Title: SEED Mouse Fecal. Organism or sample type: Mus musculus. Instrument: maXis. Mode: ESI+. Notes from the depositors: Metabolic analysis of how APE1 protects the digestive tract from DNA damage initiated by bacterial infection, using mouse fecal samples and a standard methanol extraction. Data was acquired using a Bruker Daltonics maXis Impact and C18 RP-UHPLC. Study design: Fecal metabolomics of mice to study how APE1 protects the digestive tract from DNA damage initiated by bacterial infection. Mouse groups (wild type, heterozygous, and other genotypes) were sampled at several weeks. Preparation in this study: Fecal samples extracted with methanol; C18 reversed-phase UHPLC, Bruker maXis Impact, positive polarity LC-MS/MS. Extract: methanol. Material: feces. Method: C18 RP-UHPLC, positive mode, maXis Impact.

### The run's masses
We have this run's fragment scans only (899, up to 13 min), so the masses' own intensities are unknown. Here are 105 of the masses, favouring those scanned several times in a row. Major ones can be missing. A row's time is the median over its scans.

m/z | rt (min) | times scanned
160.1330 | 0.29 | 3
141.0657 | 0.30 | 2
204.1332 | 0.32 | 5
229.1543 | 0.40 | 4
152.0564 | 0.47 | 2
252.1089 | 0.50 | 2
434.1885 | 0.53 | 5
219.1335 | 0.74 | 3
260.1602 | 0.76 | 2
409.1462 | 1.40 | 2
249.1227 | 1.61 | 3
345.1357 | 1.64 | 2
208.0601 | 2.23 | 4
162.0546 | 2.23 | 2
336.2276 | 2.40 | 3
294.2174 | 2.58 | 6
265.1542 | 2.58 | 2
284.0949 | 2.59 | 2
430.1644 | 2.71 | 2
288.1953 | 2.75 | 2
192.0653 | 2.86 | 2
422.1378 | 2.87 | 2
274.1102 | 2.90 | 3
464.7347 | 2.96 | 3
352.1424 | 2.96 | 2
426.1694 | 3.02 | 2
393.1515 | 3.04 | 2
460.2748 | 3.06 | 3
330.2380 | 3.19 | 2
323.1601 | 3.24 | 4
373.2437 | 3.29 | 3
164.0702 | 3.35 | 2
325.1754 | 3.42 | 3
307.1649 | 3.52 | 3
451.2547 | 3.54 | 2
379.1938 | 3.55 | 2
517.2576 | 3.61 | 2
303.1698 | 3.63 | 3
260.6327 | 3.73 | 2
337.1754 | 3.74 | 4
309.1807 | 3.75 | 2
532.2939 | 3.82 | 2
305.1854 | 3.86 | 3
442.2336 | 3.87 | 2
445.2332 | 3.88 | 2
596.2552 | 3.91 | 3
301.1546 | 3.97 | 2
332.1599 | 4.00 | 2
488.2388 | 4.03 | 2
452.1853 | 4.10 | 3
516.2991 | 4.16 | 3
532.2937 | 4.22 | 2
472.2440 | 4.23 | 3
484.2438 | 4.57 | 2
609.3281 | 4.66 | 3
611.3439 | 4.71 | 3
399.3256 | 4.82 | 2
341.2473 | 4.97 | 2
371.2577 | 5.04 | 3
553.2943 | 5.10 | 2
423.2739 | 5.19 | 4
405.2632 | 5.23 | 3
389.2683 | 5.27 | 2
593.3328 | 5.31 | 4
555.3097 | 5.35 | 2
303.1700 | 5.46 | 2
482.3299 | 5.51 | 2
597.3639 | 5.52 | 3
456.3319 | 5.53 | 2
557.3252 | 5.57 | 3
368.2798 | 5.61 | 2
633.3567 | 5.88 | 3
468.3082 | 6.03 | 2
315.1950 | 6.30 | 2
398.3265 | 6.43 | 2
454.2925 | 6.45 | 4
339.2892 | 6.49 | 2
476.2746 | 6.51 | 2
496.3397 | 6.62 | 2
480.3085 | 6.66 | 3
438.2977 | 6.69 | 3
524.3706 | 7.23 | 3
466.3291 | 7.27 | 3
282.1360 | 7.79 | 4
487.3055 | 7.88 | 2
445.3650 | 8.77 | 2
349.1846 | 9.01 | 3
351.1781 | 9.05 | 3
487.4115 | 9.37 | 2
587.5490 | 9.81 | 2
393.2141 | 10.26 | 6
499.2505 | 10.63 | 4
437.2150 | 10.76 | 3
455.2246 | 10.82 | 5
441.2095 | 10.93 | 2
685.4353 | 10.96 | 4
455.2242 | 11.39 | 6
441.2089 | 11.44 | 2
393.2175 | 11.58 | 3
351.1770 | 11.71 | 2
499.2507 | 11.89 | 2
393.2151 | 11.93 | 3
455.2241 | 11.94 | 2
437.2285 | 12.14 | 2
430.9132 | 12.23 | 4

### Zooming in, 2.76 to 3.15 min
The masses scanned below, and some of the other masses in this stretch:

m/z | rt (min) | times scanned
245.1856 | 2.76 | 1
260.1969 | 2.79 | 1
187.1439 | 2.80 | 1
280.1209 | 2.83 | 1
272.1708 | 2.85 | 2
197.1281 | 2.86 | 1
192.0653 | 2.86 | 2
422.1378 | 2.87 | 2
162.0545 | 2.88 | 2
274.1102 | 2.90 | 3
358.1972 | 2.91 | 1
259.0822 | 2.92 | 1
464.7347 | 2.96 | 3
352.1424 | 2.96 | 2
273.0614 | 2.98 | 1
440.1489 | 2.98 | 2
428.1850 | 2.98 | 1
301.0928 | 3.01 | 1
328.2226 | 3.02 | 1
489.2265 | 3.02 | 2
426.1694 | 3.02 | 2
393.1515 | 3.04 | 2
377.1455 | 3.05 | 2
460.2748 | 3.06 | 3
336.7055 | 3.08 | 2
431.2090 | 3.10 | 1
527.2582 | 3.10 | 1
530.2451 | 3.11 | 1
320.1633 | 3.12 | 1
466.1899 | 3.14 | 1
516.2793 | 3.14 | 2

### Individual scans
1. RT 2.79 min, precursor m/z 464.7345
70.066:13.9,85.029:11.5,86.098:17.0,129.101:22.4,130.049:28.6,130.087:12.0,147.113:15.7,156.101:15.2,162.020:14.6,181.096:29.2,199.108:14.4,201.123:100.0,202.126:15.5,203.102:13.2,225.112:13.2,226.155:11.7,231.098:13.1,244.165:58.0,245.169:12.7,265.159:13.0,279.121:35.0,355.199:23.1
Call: Small ions: 156.101 C8H14NO2+, 147.113 C6H15N2O2+, 130.049 C5H8NO3+, 85.029 C4H5O2+. No confident formula. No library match.

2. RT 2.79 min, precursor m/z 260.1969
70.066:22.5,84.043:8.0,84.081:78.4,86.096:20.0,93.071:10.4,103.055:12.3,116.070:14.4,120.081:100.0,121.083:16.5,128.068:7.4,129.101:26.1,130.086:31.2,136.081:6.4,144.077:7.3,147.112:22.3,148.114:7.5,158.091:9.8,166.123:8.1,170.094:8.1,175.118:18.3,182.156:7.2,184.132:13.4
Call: Ion formula probably C12H26N3O3+. Class: Carboxylic acids and derivatives.
Peaks:
84.081: C5H10N+ loss of C7H16N2O3
86.096: C5H12N+ loss of C7H14N2O3
103.055: C8H7+
116.070: C5H10NO2+ loss of C7H16N2O
120.081: C8H10N+
129.101: C6H13N2O+ loss of C6H13NO2
130.086: C6H12NO2+ loss of C6H14N2O
144.077: C5H10N3O2+ loss of C7H16O
147.112: C6H15N2O2+ loss of C6H11NO
166.123: C10H16NO+
184.132: C10H18NO2+ loss of C2H8N2O

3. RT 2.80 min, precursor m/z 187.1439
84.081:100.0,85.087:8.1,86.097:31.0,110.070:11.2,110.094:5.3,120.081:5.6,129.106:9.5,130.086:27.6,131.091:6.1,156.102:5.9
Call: Ion formula probably C9H19N2O2+. The call may need more than this one scan.
Peaks:
84.081: C5H10N+ loss of C4H9NO2
120.081: C8H10N+
130.086: C6H12NO2+ loss of C3H7N
156.102: C8H14NO2+ loss of CH5N

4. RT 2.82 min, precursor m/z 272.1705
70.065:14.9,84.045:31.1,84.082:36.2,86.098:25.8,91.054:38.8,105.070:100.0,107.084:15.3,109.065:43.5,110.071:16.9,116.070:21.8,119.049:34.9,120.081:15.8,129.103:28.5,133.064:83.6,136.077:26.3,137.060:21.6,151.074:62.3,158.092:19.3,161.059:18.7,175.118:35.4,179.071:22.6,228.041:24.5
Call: Small ions: 158.092 C6H12N3O2+, 70.065 C4H8N+. No confident formula. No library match.

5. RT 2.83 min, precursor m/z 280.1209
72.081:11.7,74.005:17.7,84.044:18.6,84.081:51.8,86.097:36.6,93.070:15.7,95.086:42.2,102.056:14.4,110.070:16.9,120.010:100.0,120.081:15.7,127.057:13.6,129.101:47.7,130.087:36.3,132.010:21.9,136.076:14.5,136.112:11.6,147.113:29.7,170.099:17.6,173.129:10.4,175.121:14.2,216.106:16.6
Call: Ion C11H22NO5S+, likely [M+H]+ of C11H21NO5S; structure open. Class: Carboxylic acids and derivatives. This scan alone may not settle the call.
Peaks:
72.081: C4H10N+
74.005: C2H4NS+
84.044: C4H6NO+ loss of C7H16O4S
84.081: C5H10N+ loss of C6H12O5S
86.097: C5H12N+ loss of C6H10O5S
93.070: C7H9+
95.086: C7H11+ loss of C4H11NO5S
120.081: C8H10N+
127.057: C7H11S+ loss of C4H11NO5
130.087: C6H12NO2+ loss of C5H10O3S
132.010: C4H6NO2S+ loss of C7H16O3
136.076: C8H10NO+
136.112: C9H14N+
170.099: C9H16NS+ loss of C2H6O5
Structure candidates for C11H21NO5S [M+H]+, most likely first:
CCCCCC(O)C(SCC(N)C(=O)O)C(=O)O (in silico): 0.17
not listed: 0.83

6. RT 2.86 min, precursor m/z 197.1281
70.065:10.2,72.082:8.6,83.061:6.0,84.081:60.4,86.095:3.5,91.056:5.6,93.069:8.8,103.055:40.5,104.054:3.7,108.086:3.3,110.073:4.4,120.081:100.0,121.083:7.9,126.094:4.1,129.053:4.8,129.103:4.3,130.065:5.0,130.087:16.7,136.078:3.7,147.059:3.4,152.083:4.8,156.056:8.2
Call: Tentatively Methyl l-phenylalaninate, COC(=O)C(N)Cc1ccccc1 or a related isomer (C10H13NO2, [M+NH4]+).
Peaks:
70.065: C4H8N+ loss of C6H9NO2
84.081: C5H10N+ loss of C5H7NO2
93.069: C7H9+ loss of C3H8N2O2
120.081: C8H10N+ loss of C2H7NO2
129.103: C6H13N2O+ loss of C4H4O
130.065: C9H8N+
130.087: C6H12NO2+ loss of C4H5N
Structure candidates for C10H13NO2 [M+NH4]+, most likely first:
Methyl l-phenylalaninate, COC(=O)C(N)Cc1ccccc1: 0.21
N-(2-hydroxy-2-phenylethyl)acetamide, CC(=O)NCC(O)c1ccccc1: 0.04
not listed: 0.75

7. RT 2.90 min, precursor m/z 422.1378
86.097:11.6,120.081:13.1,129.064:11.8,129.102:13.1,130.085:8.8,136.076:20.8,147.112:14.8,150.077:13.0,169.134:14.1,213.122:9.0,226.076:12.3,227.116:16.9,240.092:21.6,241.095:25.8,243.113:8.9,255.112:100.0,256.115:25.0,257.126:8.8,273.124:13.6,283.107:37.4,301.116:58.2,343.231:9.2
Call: Ion C19H24N3O6S+, likely [M+H]+ of C19H23N3O6S; structure open.
Peaks:
86.097: C5H12N+
120.081: C8H10N+
129.102: C6H13N2O+
130.085: C6H12NO2+
136.076: C8H10NO+
147.112: C6H15N2O2+
213.122: C10H17N2O3+
226.076: C10H14N2O2S+•
227.116: C14H15N2O+ loss of C5H9NO5S
240.092: C11H16N2O2S+•
255.112: C15H15N2O2+ loss of C4H9NO4S
273.124: C18H15N3+•
283.107: C16H15N2O3+ loss of C3H9NO3S

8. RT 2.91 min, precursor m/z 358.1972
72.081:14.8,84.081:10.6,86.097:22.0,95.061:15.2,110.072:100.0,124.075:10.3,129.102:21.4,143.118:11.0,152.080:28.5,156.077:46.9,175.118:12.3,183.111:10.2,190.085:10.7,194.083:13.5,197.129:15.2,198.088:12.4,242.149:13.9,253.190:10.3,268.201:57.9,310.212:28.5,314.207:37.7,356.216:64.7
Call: Mass differences fit CO2 to 314.207. Small ions: 143.118 C7H15N2O+, 129.102 C6H13N2O+, 124.075 C7H10NO+, 95.061 C5H7N2+, 86.097 C5H12N+, 72.081 C4H10N+. No confident formula. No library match.

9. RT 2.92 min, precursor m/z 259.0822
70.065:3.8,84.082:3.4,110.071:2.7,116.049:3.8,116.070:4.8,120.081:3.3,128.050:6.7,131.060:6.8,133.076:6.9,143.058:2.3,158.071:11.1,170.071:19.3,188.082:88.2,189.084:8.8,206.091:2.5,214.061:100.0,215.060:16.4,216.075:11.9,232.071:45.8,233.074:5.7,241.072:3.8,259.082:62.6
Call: Ion C12H11N4O3+, likely [M+H]+ of C12H10N4O3; structure open. Class: Pteridines and derivatives.
Peaks:
128.050: C9H6N+ loss of C3H5N3O3
131.060: C8H7N2+ loss of C4H4N2O3
133.076: C8H9N2+ loss of C4H2N2O3
158.071: C9H8N3+ loss of C3H3NO3
170.071: C10H8N3+ loss of C2H3NO3
188.082: C10H10N3O+ loss of C2HNO2
214.061: C11H8N3O2+ loss of CH3NO
216.075: C11H10N3O2+ loss of HNCO
232.071: C11H10N3O3+ loss of HCN
259.082: C12H11N4O3+ (precursor)
Structure candidates for C12H10N4O3 [M+H]+, most likely first:
11-hydroxylumichrome, Cc1cc2nc3[nH]c(=O)[nH]c(=O)c3nc2cc1CO: 0.30
8-(hydroxymethyl)-7-methyl-1H-benzo[g]pteridine-2,4-dione, Cc1cc2nc3c(=O)[nH]c(=O)nc-3[nH]c2cc1CO (in silico): 0.06
not listed: 0.64

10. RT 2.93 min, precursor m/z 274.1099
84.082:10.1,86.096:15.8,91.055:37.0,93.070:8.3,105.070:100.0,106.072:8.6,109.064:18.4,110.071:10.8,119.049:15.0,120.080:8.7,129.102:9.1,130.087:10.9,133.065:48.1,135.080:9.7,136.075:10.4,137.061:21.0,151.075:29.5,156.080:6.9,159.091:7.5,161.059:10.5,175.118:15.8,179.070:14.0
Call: Small ions: 159.091 C10H11N2+, 156.080 C11H10N+, 136.075 C8H10NO+, 135.080 C9H11O+, 120.080 C8H10N+, 110.071 C5H8N3+, 109.064 C7H9O+, 105.070 C8H9+, 93.070 C7H9+, 91.055 C7H7+, 86.096 C5H12N+. Tentative formulas, best first: C12H20NO4S+ 0.27. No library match.

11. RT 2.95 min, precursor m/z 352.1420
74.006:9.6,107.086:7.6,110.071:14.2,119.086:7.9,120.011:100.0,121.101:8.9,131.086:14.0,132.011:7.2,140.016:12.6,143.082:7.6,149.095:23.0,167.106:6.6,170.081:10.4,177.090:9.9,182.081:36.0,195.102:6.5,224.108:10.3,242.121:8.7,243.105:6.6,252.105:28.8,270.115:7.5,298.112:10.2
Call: Ion C14H26NO7S+, likely [M+H]+ of C14H25NO7S; structure open.
Peaks:
74.006: C2H4NS+
107.086: C8H11+
119.086: C9H11+
120.011: C3H6NO2S+
121.101: C9H13+
131.086: C10H11+
132.011: C4H6NO2S+
140.016: C6H6NOS+
149.095: C10H13O+
167.106: C10H15O2+ loss of C4H11NO5S
170.081: C8H12NO3+ loss of C6H14O4S
177.090: C11H13O2+
182.081: C9H12NO3+
195.102: C11H15O3+
242.121: C12H20NO2S+ loss of C2H6O5
243.105: C12H19O3S+ loss of C2H7NO4
252.105: C13H18NO2S+
270.115: C13H20NO3S+

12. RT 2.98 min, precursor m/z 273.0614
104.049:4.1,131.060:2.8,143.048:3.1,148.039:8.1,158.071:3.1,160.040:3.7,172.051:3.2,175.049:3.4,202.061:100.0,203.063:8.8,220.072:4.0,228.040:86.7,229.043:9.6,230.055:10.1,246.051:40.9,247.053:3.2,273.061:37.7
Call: Ion C12H9N4O4+, likely [M+H]+ of C12H8N4O4; structure open. Class: Pteridines and derivatives.
Peaks:
104.049: C7H6N+ loss of C5H3N3O4
148.039: C8H6NO2+ loss of C4H3N3O2
202.061: C10H8N3O2+ loss of C2HNO2
228.040: C11H6N3O3+ loss of CH3NO
230.055: C11H8N3O3+ loss of HNCO
246.051: C11H8N3O4+ loss of HCN
273.061: C12H9N4O4+ (precursor)
Structure candidates for C12H8N4O4 [M+H]+, most likely first:
10-methyl-2,4-dioxobenzo[g]pteridine-7-carboxylic acid, Cn1c2nc(=O)[nH]c(=O)c-2nc2cc(C(=O)O)ccc21: 0.25
7-methyl-2,4-dioxo-1H-benzo[g]pteridine-8-carboxylic acid, Cc1cc2nc3c(=O)[nH]c(=O)[nH]c3nc2cc1C(=O)O: 0.18
8-methyl-2,4-dioxo-1H-benzo[g]pteridine-7-carboxylic acid, Cc1cc2nc3[nH]c(=O)[nH]c(=O)c3nc2cc1C(=O)O: 0.11
4-(2,6-dioxo-3,5-dihydropurin-8-yl)benzoic acid, O=C1NC(=O)C2N=C(c3ccc(C(=O)O)cc3)N=C2N1: 0.05
not listed: 0.41

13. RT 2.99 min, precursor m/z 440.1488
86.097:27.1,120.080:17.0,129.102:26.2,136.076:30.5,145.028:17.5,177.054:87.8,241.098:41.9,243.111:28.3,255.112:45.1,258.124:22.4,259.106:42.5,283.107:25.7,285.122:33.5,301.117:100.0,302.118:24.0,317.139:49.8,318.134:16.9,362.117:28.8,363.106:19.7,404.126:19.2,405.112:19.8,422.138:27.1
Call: Ion C19H26N3O7S+, likely [M+H]+ of C19H25N3O7S; structure open. This scan alone may not settle the call.
Peaks:
86.097: C5H12N+
120.080: C8H10N+
129.102: C6H13N2O+
136.076: C8H10NO+
145.028: C9H5O2+
177.054: C10H9O3+
255.112: C15H15N2O2+ loss of C4H11NO5S
258.124: C14H16N3O2+ loss of C5H10O5S
283.107: C16H15N2O3+
285.122: C16H17N2O3+ loss of C3H9NO4S
301.117: C16H17N2O4+ loss of C3H9NO3S
302.118: C14H22O5S+•
317.139: C13H23N3O4S+•
318.134: C17H20NO5+ loss of C2H6N2O2S
363.106: C16H17N3O7+•
404.126: C19H22N3O5S+ loss of 2 H2O
422.138: C19H24N3O6S+ loss of H2O

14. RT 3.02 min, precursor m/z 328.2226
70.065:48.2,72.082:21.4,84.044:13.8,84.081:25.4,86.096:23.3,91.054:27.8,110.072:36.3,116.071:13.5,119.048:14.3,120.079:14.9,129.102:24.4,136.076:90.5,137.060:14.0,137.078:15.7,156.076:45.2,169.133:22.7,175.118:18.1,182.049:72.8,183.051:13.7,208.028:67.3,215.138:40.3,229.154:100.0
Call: Ion formula probably C16H30N3O4+.
Peaks:
70.065: C4H8N+
84.044: C4H6NO+
84.081: C5H10N+
86.096: C5H12N+
91.054: C7H7+
110.072: C5H8N3+
119.048: C6H5N3+•
129.102: C6H13N2O+ loss of C10H17NO3
136.076: C8H10NO+ loss of C8H20N2O3
137.060: C8H9O2+ loss of C8H21N3O2
156.076: C6H10N3O2+ loss of C10H20O2
169.133: C9H17N2O+ loss of C7H13NO3
215.138: C10H19N2O3+ loss of C6H11NO
229.154: C11H21N2O3+ loss of C5H9NO
Structure candidates for C16H29N3O4 [M+H]+, most likely first:
Diprotin B, CC(C)CC(NC(=O)C1CCCN1C(=O)C(N)C(C)C)C(=O)O: 0.20
CCC(C)C(NC(=O)C1CCCN1C(=O)C(N)C(C)C)C(=O)O: 0.08
not listed: 0.72

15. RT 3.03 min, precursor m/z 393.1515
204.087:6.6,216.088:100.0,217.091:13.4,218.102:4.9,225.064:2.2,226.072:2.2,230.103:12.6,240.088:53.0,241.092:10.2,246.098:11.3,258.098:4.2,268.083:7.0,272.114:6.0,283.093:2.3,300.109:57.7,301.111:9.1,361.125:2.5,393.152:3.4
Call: Tentatively COC(=O)NC(C(=O)OC)C(O)Cc1c(C)nc2n(C)c3nc[nH]c3c(=O)n12 (C16H20N6O6, [M+H]+). Class: Carboxylic acids and derivatives.
Peaks:
204.087: C9H10N5O+ loss of C7H11NO5
216.088: C10H10N5O+ loss of C6H11NO5
218.102: C9H16NO5+ loss of C7H5N5O
230.103: C11H12N5O+ loss of C5H9NO5
240.088: C12H10N5O+ loss of C4H11NO5
246.098: C11H12N5O2+ loss of C5H9NO4
258.098: C12H12N5O2+ loss of C4H9NO4
268.083: C13H10N5O2+
272.114: C13H14N5O2+ loss of C3H7NO4
300.109: C14H14N5O3+ loss of C2H7NO3
393.152: C16H21N6O6+ (precursor)
Structure candidates for C16H20N6O6 [M+H]+, most likely first:
COC(=O)NC(C(=O)OC)C(O)Cc1c(C)nc2n(C)c3nc[nH]c3c(=O)n12: 0.66
COC(=O)NC(CC(O)c1c(C)nc2n(C)c3nc[nH]c3c(=O)n12)C(=O)OC (in silico): 0.03
not listed: 0.31

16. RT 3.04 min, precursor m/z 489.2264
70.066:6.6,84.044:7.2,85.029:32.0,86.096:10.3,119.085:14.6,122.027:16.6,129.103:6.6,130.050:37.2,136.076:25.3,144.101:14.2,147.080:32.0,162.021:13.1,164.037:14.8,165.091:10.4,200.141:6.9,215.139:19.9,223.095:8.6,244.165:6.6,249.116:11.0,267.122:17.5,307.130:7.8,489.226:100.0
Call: Ion formula probably C22H37N2O8S+.
Peaks:
70.066: C4H8N+
84.044: C4H6NO+
85.029: C4H5O2+
86.096: C5H12N+
119.085: C9H11+
122.027: C3H8NO2S+
129.103: C6H13N2O+
130.050: C5H8NO3+
136.076: C8H10NO+
144.101: C7H14NO2+
147.080: C10H11O+
162.021: C5H8NO3S+
164.037: C5H10NO3S+
165.091: C10H13O2+
215.139: C10H19N2O3+
223.095: C12H15O4+
249.116: C11H21O4S+
267.122: C14H19O5+
489.226: C22H37N2O8S+ (precursor)

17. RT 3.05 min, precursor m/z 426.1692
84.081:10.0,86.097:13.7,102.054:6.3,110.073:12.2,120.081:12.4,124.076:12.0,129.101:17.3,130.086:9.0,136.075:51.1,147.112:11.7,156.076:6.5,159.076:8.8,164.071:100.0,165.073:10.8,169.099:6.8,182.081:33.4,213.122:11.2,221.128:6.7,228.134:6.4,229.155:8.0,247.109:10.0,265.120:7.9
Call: Small ions: 159.076 C6H11N2O3+, 156.076 C6H10N3O2+, 136.075 C8H10NO+, 130.086 C6H12NO2+, 124.076 C7H10NO+, 86.097 C5H12N+, 84.081 C5H10N+. No confident formula. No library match.

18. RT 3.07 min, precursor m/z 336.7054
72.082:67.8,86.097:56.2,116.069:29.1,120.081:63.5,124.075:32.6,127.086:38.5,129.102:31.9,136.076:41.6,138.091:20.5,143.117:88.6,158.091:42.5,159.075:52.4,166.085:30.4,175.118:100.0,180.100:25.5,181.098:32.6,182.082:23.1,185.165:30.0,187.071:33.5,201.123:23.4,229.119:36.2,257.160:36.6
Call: Small ions: 136.076 C8H10NO+, 129.102 C6H13N2O+, 127.086 C6H11N2O+, 124.075 C7H10NO+, 120.081 C8H10N+. No confident formula. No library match.

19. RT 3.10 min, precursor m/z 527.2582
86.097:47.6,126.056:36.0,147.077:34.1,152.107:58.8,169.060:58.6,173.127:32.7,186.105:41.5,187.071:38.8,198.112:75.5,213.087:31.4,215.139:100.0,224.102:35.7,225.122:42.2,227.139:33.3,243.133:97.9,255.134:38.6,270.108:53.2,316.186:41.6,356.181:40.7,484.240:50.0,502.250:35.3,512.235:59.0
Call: Small ions: 169.060 C7H9N2O3+, 152.107 C9H14NO+, 147.077 C5H11N2O3+. No confident formula. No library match.

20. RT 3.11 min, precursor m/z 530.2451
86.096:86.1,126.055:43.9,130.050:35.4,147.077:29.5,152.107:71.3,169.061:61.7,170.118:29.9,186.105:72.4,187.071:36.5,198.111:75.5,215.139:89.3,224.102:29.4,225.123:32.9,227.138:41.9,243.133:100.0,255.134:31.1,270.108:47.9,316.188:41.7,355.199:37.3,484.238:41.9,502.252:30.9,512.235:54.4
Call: Ion formula probably C22H36N5O10+.
Peaks:
86.096: C5H12N+
126.055: C6H8NO2+
130.050: C5H8NO3+
147.077: C5H11N2O3+
152.107: C9H14NO+
169.061: C7H9N2O3+
170.118: C9H16NO2+
187.071: C7H11N2O4+
198.111: C8H14N4O2+•
215.139: C10H19N2O3+
224.102: C10H14N3O3+
225.123: C11H17N2O3+
227.138: C11H19N2O3+
243.133: C11H19N2O4+
255.134: C12H19N2O4+
270.108: C11H16N3O5+
484.238: C21H34N5O8+ loss of CH2O2
512.235: C22H34N5O9+ loss of H2O

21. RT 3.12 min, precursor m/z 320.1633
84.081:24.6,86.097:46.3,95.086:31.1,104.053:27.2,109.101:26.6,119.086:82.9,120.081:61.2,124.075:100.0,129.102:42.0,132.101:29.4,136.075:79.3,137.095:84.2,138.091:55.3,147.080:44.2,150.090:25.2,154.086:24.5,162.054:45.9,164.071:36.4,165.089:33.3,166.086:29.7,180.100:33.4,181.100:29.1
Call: Small ions: 154.086 C8H12NO2+, 138.091 C8H12NO+, 137.095 C9H13O+, 129.102 C6H13N2O+, 124.075 C7H10NO+, 109.101 C8H13+, 95.086 C7H11+, 84.081 C5H10N+. No confident formula. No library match.

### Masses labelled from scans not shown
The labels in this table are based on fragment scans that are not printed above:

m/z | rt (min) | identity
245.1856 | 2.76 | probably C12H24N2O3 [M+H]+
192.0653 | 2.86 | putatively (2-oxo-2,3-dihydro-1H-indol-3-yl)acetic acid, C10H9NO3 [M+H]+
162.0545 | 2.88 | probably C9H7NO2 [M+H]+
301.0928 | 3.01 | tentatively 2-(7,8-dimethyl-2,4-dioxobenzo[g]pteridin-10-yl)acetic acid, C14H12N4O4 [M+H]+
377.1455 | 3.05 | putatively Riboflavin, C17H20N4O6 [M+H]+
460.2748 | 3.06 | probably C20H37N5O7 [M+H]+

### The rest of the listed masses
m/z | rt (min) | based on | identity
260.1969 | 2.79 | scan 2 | tentatively C12H26N3O3+
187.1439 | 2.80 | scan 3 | tentatively C9H19N2O2+
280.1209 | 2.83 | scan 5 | probably C11H21NO5S [M+H]+
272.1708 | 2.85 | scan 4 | unassigned
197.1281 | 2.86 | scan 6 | tentatively Methyl l-phenylalaninate or an isomer, C10H13NO2 [M+NH4]+
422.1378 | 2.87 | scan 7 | probably C19H23N3O6S [M+H]+
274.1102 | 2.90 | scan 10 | unassigned
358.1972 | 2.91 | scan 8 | unassigned
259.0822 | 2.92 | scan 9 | probably C12H10N4O3 [M+H]+
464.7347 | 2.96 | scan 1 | unassigned
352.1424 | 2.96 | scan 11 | probably C14H25NO7S [M+H]+
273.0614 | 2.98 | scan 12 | probably C12H8N4O4 [M+H]+
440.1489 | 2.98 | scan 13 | probably C19H25N3O7S [M+H]+
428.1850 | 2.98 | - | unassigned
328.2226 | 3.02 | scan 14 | tentatively C16H30N3O4+
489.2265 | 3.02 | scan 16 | tentatively C22H37N2O8S+
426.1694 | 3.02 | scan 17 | unassigned
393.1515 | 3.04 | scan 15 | tentatively COC(=O)NC(C(=O)OC)C(O)Cc1c(C)nc2n(C)c3nc[nH]c3c(=O)n12, C16H20N6O6 [M+H]+
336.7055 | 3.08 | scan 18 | unassigned
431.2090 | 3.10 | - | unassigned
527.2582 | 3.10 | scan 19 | unassigned
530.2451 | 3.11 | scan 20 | tentatively C22H36N5O10+
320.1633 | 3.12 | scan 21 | unassigned
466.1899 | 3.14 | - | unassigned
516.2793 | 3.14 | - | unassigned